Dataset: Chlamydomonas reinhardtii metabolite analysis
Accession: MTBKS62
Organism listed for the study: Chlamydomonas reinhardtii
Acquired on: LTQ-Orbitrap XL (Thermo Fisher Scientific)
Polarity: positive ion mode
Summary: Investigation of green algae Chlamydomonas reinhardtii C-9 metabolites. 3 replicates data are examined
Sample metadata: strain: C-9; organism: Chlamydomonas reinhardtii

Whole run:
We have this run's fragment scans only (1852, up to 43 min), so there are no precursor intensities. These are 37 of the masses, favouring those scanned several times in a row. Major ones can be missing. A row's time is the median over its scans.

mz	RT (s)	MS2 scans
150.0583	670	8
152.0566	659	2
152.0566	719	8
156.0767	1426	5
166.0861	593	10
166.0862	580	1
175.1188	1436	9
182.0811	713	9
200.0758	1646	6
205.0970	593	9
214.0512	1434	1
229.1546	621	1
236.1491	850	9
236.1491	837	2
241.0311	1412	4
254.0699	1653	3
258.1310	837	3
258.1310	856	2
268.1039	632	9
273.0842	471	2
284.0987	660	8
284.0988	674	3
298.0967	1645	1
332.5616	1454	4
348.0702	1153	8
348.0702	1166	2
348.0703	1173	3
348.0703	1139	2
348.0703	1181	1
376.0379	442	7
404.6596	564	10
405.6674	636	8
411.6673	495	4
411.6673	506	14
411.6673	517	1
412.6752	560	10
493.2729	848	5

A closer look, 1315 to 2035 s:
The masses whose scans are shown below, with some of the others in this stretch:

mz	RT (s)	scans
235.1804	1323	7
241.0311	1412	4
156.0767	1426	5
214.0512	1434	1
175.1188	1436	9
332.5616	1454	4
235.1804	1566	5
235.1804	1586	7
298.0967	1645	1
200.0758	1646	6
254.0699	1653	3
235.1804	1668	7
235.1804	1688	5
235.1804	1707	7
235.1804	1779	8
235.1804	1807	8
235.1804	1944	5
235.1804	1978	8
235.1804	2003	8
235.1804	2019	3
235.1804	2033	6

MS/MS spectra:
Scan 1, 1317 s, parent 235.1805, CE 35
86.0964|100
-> C14H23N2O+; most likely C14H22N2O as [M+H]+. No structure assigned.
Peaks: m/z 86.0964 C5H12N+

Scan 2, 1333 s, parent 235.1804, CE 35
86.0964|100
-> C14H23N2O+; most likely C14H22N2O as [M+H]+. No structure assigned.
Peaks: m/z 86.0964 C5H12N+

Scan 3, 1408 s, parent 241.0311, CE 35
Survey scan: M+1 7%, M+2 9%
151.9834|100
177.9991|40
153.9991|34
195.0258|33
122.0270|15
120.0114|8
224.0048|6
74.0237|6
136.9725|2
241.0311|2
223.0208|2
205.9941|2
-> Putatively Cystine (C6H12N2O4S2, [M+H]+): NC(CSSCC(N)C(=O)O)C(=O)O. (Organic acids and derivatives / Carboxylic acids and derivatives).
Peaks: m/z 74.0237 C2H4NO2+ | m/z 120.0114 C3H6NO2S+ | m/z 122.0270 C3H8NO2S+ | m/z 136.9725 C3H5O2S2+ | m/z 151.9834 C3H6NO2S2+ (loss of C3H7NO2) | m/z 153.9991 C3H8NO2S2+ (loss of C3H5NO2) | m/z 177.9991 C5H8NO2S2+ (loss of CH5NO2) | m/z 195.0258 C5H11N2O2S2+ (loss of CH2O2) | m/z 205.9941 C6H8NO3S2+ (loss of H2O + NH3) | m/z 223.0208 C6H11N2O3S2+ (loss of H2O) | m/z 224.0048 C6H10NO4S2+ (loss of NH3) | m/z 241.0311 C6H13N2O4S2+ precursor

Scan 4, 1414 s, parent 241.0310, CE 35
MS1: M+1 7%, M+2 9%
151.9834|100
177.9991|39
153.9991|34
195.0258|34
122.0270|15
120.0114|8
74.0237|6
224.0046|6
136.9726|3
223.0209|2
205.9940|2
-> [M+H]+ of Cystine (C6H12N2O4S2); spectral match. NC(CSSCC(N)C(=O)O)C(=O)O. (Carboxylic acids and derivatives).
Peaks: m/z 74.0237 C2H4NO2+ | m/z 120.0114 C3H6NO2S+ | m/z 122.0270 C3H8NO2S+ | m/z 136.9726 C3H5O2S2+ | m/z 151.9834 C3H6NO2S2+ (loss of C3H7NO2) | m/z 153.9991 C3H8NO2S2+ (loss of C3H5NO2) | m/z 177.9991 C5H8NO2S2+ (loss of CH5NO2) | m/z 195.0258 C5H11N2O2S2+ (loss of CH2O2) | m/z 205.9940 C6H8NO3S2+ (loss of H2O + NH3) | m/z 223.0209 C6H11N2O3S2+ (loss of H2O) | m/z 224.0046 C6H10NO4S2+ (loss of NH3)

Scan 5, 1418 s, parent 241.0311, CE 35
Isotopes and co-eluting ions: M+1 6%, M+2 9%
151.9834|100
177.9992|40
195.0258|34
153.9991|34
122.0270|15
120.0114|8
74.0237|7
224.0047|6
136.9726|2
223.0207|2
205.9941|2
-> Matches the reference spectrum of Cystine. Formula C6H12N2O4S2, ion [M+H]+, structure NC(CSSCC(N)C(=O)O)C(=O)O. (Carboxylic acids and derivatives).
Peaks: m/z 74.0237 C2H4NO2+ | m/z 120.0114 C3H6NO2S+ | m/z 122.0270 C3H8NO2S+ | m/z 136.9726 C3H5O2S2+ | m/z 151.9834 C3H6NO2S2+ (loss of C3H7NO2) | m/z 153.9991 C3H8NO2S2+ (loss of C3H5NO2) | m/z 177.9992 C5H8NO2S2+ (loss of CH5NO2) | m/z 195.0258 C5H11N2O2S2+ (loss of CH2O2) | m/z 205.9941 C6H8NO3S2+ (loss of H2O + NH3) | m/z 223.0207 C6H11N2O3S2+ (loss of H2O) | m/z 224.0047 C6H10NO4S2+ (loss of NH3)

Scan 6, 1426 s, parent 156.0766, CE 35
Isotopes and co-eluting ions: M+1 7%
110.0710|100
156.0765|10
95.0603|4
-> histidine, NC(Cc1c[nH]cn1)C(=O)O; C6H9N3O2, [M+H]+. No standard was run. Class: Carboxylic acids and derivatives.
Peaks: m/z 110.0710 C5H8N3+ histidine immonium | m/z 156.0765 C6H10N3O2+ precursor
Chance of each structure for C6H9N3O2 [M+H]+: histidine, NC(Cc1c[nH]cn1)C(=O)O, p=92% | not listed, p=8%

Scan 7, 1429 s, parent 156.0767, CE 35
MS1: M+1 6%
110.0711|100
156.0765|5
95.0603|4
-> histidine, NC(Cc1c[nH]cn1)C(=O)O; C6H9N3O2, [M+H]+. No standard was run. Class: Carboxylic acids and derivatives.
Peaks: m/z 110.0711 C5H8N3+ histidine immonium | m/z 156.0765 C6H10N3O2+ precursor
Chance of each structure for C6H9N3O2 [M+H]+: histidine, NC(Cc1c[nH]cn1)C(=O)O, p=92% | not listed, p=8%

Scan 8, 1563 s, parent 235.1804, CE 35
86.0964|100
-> C14H23N2O+; most likely C14H22N2O as [M+H]+. No structure assigned.
Peaks: m/z 86.0964 C5H12N+

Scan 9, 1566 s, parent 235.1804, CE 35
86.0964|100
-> C14H23N2O+; most likely C14H22N2O as [M+H]+. No structure assigned.
Peaks: m/z 86.0964 C5H12N+

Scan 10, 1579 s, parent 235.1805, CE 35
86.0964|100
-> C14H23N2O+; most likely C14H22N2O as [M+H]+. No structure assigned.
Peaks: m/z 86.0964 C5H12N+

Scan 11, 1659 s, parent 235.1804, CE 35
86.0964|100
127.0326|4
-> C14H23N2O+; most likely C14H22N2O as [M+H]+. No structure assigned.
Peaks: m/z 86.0964 C5H12N+

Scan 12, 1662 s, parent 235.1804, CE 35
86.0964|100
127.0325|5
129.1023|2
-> C14H23N2O+; most likely C14H22N2O as [M+H]+. No structure assigned.
Peaks: m/z 86.0964 C5H12N+

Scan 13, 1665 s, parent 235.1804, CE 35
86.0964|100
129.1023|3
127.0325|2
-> C14H23N2O+; most likely C14H22N2O as [M+H]+. No structure assigned.
Peaks: m/z 86.0964 C5H12N+

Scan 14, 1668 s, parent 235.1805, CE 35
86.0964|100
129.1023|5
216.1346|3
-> C14H23N2O+; most likely C14H22N2O as [M+H]+. No structure assigned. Class: Carboxylic acids and derivatives.
Peaks: m/z 86.0964 C5H12N+ | m/z 129.1023 C6H13N2O+

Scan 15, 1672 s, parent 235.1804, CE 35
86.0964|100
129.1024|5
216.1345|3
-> C14H23N2O+; most likely C14H22N2O as [M+H]+. No structure assigned.
Peaks: m/z 86.0964 C5H12N+ | m/z 129.1024 C6H13N2O+

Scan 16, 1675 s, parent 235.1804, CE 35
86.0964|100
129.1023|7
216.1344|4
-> C14H23N2O+; most likely C14H22N2O as [M+H]+. No structure assigned.
Peaks: m/z 86.0964 C5H12N+ | m/z 129.1023 C6H13N2O+

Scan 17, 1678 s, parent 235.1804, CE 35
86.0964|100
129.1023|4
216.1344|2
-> C14H23N2O+; most likely C14H22N2O as [M+H]+. No structure assigned.
Peaks: m/z 86.0964 C5H12N+

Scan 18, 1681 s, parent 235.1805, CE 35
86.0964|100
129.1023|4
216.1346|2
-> C14H23N2O+; most likely C14H22N2O as [M+H]+. No structure assigned.
Peaks: m/z 86.0964 C5H12N+ | m/z 129.1023 C6H13N2O+

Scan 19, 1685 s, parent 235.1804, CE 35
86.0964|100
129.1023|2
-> C14H23N2O+; most likely C14H22N2O as [M+H]+. No structure assigned.
Peaks: m/z 86.0964 C5H12N+

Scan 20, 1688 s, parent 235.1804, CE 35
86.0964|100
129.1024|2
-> C14H23N2O+; most likely C14H22N2O as [M+H]+. No structure assigned.
Peaks: m/z 86.0964 C5H12N+

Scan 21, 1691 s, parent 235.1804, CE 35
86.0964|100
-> C14H23N2O+; most likely C14H22N2O as [M+H]+. No structure assigned.
Peaks: m/z 86.0964 C5H12N+

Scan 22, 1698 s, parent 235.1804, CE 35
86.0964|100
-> C14H23N2O+; most likely C14H22N2O as [M+H]+. No structure assigned.
Peaks: m/z 86.0964 C5H12N+

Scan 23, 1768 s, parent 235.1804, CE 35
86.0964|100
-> C14H23N2O+; most likely C14H22N2O as [M+H]+. No structure assigned.
Peaks: m/z 86.0964 C5H12N+

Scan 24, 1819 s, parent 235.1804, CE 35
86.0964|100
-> C14H23N2O+; most likely C14H22N2O as [M+H]+. No structure assigned.
Peaks: m/z 86.0964 C5H12N+

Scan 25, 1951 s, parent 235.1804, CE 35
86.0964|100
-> C14H23N2O+; most likely C14H22N2O as [M+H]+. No structure assigned.
Peaks: m/z 86.0964 C5H12N+

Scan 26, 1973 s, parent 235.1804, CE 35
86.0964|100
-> C14H23N2O+; most likely C14H22N2O as [M+H]+. No structure assigned.
Peaks: m/z 86.0964 C5H12N+

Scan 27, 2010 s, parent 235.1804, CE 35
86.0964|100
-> C14H23N2O+; most likely C14H22N2O as [M+H]+. No structure assigned.
Peaks: m/z 86.0964 C5H12N+

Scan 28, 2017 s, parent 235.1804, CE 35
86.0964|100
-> C14H23N2O+; most likely C14H22N2O as [M+H]+. No structure assigned.
Peaks: m/z 86.0964 C5H12N+

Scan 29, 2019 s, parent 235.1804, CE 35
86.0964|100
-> C14H23N2O+; most likely C14H22N2O as [M+H]+. No structure assigned.
Peaks: m/z 86.0964 C5H12N+

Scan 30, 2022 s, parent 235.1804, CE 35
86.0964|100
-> C14H23N2O+; most likely C14H22N2O as [M+H]+. No structure assigned.
Peaks: m/z 86.0964 C5H12N+

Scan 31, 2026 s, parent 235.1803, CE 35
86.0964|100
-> C14H23N2O+; most likely C14H22N2O as [M+H]+. No structure assigned.
Peaks: m/z 86.0964 C5H12N+

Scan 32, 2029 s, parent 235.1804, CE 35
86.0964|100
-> C14H23N2O+; most likely C14H22N2O as [M+H]+. No structure assigned.
Peaks: m/z 86.0964 C5H12N+

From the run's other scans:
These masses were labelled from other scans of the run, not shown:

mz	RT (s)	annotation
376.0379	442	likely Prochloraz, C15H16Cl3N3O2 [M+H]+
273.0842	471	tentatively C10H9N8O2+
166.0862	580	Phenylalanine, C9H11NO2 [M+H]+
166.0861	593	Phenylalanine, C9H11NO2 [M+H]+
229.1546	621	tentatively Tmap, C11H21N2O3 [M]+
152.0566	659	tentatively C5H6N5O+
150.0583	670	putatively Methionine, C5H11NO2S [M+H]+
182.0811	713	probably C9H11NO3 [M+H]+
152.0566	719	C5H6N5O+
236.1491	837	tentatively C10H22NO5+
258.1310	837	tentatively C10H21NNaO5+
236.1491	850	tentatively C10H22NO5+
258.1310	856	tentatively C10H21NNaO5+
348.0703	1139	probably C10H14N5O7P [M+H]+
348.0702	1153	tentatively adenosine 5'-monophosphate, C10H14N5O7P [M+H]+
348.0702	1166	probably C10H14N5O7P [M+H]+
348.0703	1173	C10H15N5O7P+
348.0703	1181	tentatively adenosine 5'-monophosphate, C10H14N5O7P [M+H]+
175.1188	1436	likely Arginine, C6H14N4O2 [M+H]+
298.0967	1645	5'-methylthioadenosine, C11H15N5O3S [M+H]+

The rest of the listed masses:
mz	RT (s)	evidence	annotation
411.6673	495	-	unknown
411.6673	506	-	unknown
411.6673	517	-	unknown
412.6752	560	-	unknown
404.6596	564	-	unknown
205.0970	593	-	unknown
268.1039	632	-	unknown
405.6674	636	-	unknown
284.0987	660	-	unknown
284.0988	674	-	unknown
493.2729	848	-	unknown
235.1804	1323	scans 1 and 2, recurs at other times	probably C14H22N2O [M+H]+ (perhaps background, or a peak's tail)
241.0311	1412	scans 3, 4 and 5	putatively Cystine, C6H12N2O4S2 [M+H]+
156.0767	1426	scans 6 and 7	histidine, C6H9N3O2 [M+H]+
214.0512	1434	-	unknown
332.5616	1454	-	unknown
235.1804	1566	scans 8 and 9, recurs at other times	probably C14H22N2O [M+H]+ (perhaps background, or a peak's tail)
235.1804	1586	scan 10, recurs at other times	probably C14H22N2O [M+H]+ (perhaps background, or a peak's tail)
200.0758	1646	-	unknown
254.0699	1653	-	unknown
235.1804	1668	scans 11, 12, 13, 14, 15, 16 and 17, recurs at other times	probably C14H22N2O [M+H]+ (perhaps background, or a peak's tail)
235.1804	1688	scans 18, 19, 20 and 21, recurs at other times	probably C14H22N2O [M+H]+ (perhaps background, or a peak's tail)
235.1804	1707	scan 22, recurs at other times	probably C14H22N2O [M+H]+ (perhaps background, or a peak's tail)
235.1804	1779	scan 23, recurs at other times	probably C14H22N2O [M+H]+ (perhaps background, or a peak's tail)
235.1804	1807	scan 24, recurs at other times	probably C14H22N2O [M+H]+ (perhaps background, or a peak's tail)
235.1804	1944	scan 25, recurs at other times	probably C14H22N2O [M+H]+ (perhaps background, or a peak's tail)
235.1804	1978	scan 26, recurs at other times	probably C14H22N2O [M+H]+ (perhaps background, or a peak's tail)
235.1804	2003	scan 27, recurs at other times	probably C14H22N2O [M+H]+ (perhaps background, or a peak's tail)
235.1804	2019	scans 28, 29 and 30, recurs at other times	probably C14H22N2O [M+H]+ (perhaps background, or a peak's tail)
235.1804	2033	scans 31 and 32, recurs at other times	probably C14H22N2O [M+H]+ (perhaps background, or a peak's tail)